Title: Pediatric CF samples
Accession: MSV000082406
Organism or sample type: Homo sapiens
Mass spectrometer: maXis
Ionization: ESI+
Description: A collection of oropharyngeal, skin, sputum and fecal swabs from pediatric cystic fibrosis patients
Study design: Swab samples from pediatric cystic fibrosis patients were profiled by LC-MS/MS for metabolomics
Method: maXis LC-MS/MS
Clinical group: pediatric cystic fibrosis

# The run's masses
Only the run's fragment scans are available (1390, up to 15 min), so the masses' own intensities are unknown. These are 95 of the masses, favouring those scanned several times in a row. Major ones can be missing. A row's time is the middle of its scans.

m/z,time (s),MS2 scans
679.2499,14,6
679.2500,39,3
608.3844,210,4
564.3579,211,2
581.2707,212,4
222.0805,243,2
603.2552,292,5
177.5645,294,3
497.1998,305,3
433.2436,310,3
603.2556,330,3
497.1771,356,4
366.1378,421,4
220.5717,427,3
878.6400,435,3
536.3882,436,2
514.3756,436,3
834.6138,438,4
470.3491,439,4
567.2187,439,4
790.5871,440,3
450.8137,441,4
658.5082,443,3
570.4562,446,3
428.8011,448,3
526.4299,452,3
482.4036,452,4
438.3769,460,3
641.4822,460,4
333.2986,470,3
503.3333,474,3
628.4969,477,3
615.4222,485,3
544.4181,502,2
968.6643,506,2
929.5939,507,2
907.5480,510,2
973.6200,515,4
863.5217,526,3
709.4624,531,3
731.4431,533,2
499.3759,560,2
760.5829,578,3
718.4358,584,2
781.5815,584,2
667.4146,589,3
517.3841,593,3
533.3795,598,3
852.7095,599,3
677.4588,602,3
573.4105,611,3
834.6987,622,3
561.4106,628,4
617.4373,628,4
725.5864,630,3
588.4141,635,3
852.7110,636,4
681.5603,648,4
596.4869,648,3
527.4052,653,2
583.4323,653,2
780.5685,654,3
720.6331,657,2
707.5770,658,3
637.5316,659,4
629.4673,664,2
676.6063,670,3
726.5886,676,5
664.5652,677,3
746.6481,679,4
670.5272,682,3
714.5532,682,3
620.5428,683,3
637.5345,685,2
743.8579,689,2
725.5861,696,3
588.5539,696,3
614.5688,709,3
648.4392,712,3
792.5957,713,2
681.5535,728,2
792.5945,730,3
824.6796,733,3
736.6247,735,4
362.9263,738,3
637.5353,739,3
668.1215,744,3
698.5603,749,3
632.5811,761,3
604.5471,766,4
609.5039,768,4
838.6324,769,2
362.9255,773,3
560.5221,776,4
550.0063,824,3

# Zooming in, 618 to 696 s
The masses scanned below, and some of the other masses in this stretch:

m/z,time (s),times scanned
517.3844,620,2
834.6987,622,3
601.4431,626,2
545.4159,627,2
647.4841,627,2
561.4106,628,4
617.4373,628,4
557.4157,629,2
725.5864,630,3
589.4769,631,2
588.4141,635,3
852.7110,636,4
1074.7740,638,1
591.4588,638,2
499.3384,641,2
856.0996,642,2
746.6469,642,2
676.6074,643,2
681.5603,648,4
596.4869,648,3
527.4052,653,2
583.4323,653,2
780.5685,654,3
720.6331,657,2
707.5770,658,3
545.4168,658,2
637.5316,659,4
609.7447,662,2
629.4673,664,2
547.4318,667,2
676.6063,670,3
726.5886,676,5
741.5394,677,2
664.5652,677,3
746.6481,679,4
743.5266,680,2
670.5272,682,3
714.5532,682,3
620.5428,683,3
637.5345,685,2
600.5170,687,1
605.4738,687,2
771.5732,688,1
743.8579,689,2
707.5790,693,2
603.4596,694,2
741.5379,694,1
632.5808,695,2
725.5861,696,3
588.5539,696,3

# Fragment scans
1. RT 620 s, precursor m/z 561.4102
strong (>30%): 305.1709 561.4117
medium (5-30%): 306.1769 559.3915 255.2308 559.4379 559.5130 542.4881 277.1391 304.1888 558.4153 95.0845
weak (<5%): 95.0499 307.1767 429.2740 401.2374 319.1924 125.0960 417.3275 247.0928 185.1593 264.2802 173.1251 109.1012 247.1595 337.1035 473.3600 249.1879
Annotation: Ion formula probably C32H58NaO6+.
Annotated peaks:
  95.0845 C7H11+
  125.0960 C8H13O+
  255.2308 C16H31O2+
  277.1391 C14H22NaO4+
  305.1709 C16H26NaO4+
  561.4117 C32H58NaO6+ (precursor)

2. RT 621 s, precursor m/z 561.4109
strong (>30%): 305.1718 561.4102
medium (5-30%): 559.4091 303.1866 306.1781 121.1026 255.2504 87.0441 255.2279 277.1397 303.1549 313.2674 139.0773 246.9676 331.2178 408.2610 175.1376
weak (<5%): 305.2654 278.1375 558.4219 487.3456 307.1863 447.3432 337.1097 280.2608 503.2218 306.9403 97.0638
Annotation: Ion formula probably C32H58NaO6+.
Annotated peaks:
  87.0441 C4H7O2+
  277.1397 C14H22NaO4+
  303.1549 C16H24NaO4+
  305.1718 C16H26NaO4+
  307.1863 C16H28NaO4+
  447.3432 C26H48NaO4+ (C6H10O2 lost)
  561.4102 C32H58NaO6+ (precursor)

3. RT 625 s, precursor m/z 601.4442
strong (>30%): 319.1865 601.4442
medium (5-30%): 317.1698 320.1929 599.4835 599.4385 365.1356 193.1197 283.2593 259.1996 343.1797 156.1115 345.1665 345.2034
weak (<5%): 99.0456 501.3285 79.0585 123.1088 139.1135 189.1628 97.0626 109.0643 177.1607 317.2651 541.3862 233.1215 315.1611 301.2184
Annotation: Ion formula probably C37H61O6+. A better scan would help confirm this. Much of the strong signal is not assigned to this ion.

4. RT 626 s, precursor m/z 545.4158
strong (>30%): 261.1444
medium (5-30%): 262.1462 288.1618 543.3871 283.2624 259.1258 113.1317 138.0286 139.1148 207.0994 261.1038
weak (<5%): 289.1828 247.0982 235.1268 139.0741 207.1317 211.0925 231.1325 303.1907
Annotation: Likely formula C32H58O5 ([M+Na]+, ion C32H58NaO5+). A better scan would help confirm this.
Annotated peaks:
  113.1317 C8H17+
  139.0741 C8H11O2+
  207.0994 C10H16NaO3+
  261.1444 C14H22NaO3+
  283.2624 C18H35O2+

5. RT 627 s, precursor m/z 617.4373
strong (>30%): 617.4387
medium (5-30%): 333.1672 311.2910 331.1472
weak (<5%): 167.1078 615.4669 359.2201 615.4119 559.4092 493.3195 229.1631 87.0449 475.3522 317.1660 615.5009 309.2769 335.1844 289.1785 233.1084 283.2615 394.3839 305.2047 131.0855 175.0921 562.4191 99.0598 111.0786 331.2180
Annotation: Ion formula probably C35H62NaO7+. This ion alone may not settle the call.

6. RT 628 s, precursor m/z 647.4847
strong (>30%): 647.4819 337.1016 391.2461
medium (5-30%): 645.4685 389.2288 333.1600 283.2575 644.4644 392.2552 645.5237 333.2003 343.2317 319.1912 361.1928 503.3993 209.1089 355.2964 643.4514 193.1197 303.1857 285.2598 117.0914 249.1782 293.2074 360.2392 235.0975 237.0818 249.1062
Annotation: Low-mass fragments fit 117.0914 C6H13O2+.

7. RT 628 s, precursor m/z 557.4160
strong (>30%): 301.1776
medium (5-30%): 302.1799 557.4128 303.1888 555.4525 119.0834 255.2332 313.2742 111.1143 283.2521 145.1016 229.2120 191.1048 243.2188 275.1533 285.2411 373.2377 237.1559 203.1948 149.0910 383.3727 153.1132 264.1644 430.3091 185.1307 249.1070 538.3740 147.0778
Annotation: Low-mass fragments fit 149.0910 C5H13N2O3+, 145.1016 C11H13+.

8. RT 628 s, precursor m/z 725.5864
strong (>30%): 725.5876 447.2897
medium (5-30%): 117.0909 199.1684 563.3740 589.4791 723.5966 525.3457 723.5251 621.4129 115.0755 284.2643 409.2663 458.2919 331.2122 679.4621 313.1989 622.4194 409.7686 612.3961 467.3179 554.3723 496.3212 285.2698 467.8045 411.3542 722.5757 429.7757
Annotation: Low-mass fragments fit 117.0909 C6H13O2+, 115.0755 C6H11O2+.

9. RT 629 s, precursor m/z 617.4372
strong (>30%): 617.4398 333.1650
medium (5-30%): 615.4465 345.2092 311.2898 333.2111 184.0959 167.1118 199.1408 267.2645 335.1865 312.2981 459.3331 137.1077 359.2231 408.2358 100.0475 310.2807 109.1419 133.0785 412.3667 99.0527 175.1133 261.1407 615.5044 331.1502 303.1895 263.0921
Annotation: Ion formula probably C35H62NaO7+. This ion alone may not settle the call.

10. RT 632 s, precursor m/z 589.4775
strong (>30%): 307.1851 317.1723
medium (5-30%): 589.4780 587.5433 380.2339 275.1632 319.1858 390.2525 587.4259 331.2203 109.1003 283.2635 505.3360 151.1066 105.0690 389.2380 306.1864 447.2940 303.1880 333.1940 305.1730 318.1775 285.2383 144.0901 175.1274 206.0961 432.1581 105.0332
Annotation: Low-mass fragments fit 151.1066 C5H15N2O3+, 109.1003 C8H13+, 105.0690 C8H9+.

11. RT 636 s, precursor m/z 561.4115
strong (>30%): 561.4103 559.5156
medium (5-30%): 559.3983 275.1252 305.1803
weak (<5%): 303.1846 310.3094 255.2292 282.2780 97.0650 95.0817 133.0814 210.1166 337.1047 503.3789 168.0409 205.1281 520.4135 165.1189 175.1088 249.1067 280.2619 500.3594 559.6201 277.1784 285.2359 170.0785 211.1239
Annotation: Ion formula probably C34H57O6+. A better scan would help confirm this.

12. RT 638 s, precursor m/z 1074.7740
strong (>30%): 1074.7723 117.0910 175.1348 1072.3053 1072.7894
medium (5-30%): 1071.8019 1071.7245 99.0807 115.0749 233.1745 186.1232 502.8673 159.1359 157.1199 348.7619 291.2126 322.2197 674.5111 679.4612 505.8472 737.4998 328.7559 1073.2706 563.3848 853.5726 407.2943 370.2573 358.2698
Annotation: Low-mass fragments fit 117.0910 C6H13O2+, 99.0807 C6H11O+.

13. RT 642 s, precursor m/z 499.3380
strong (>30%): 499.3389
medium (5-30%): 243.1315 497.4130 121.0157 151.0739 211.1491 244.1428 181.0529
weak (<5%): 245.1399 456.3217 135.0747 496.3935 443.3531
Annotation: Ion formula probably C29H48NaO5+. This ion alone may not settle the call.

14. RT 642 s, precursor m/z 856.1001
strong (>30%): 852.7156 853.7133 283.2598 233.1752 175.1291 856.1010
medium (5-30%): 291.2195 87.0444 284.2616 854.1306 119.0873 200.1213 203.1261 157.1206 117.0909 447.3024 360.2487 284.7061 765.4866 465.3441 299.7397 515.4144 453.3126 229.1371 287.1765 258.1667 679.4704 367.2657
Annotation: Low-mass fragments fit 117.0909 C6H13O2+, 87.0444 C4H7O2+.

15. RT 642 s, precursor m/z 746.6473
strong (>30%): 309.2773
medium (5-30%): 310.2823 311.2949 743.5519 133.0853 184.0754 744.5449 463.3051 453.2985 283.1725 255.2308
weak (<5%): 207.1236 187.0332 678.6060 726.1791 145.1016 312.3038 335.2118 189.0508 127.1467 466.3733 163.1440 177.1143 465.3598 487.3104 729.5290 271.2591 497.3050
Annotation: Ion formula probably C43H88NO8+. This ion alone may not settle the call.
Annotated peaks:
  145.1016 C11H13+
  184.0754 C12H10NO+
  255.2308 C16H31O2+
  309.2773 C20H37O2+
  311.2949 C20H39O2+

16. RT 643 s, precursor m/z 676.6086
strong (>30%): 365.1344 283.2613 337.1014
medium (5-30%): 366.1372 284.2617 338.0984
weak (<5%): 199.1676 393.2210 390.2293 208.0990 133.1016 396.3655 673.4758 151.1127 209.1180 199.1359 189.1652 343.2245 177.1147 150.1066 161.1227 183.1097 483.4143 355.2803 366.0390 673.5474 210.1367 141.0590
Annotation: Ion formula probably C39H82NO7+.

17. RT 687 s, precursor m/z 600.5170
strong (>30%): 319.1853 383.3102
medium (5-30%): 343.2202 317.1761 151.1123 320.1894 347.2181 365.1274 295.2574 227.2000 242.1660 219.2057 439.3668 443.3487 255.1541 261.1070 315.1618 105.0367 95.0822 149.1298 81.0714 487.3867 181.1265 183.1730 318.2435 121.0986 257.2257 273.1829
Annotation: Ion formula probably C35H70NO6+. Much of the strong signal is not assigned to this ion.

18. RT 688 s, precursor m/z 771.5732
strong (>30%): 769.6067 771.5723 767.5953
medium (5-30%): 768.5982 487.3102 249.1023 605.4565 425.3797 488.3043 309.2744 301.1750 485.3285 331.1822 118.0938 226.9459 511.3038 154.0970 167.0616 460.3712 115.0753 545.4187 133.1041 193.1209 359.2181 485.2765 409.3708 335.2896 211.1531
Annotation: Low-mass fragments fit 154.0970 C7H12N3O+, 115.0753 C6H11O2+.

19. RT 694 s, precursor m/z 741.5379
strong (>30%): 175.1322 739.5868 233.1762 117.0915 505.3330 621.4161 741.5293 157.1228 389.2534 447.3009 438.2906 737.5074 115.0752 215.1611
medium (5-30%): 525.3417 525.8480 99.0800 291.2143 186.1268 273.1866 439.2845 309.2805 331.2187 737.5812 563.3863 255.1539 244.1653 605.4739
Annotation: Low-mass fragments fit 115.0752 C6H11O2+.

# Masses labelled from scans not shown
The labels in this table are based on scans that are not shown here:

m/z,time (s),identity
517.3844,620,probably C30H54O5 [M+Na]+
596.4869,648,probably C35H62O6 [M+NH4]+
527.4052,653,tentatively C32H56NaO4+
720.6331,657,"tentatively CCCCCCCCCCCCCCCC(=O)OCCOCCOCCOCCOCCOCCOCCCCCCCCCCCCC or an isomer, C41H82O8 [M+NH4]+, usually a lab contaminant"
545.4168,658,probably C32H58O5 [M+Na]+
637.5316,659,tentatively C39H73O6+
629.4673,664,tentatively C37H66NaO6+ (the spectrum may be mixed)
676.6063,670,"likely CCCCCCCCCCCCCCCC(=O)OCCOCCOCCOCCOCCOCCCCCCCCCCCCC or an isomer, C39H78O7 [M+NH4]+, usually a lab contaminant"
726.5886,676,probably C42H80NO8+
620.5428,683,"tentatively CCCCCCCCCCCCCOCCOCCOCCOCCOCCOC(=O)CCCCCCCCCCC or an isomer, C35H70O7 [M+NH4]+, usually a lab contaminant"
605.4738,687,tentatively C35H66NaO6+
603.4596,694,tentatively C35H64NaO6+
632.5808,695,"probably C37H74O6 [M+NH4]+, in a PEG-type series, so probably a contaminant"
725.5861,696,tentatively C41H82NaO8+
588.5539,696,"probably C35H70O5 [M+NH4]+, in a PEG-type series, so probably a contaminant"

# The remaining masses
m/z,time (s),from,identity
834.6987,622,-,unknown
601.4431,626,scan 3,tentatively C37H61O6+ (the spectrum may be mixed)
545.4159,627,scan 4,probably C32H58O5 [M+Na]+
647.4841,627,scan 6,unknown
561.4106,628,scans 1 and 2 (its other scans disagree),tentatively C32H58NaO6+
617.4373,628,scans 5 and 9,tentatively C35H62NaO7+
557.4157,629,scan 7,unknown
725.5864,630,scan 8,unknown
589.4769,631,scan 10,unknown
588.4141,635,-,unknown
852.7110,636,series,"probably an ethoxylated polymer, in a series 44.026 Da apart in neutral mass"
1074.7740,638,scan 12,unknown
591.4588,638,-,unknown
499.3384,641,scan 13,tentatively C29H48NaO5+
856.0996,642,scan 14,unknown
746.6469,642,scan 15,tentatively C43H88NO8+
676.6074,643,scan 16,"tentatively C39H82NO7+, in a PEG-type series, so probably a contaminant"
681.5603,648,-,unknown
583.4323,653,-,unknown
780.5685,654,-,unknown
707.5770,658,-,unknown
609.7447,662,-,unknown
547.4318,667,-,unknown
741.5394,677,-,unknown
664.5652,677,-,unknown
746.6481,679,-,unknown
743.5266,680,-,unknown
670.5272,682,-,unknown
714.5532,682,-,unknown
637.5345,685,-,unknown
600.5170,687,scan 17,tentatively C35H70NO6+ (the spectrum may be mixed)
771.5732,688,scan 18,unknown
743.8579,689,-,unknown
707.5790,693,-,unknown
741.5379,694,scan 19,unknown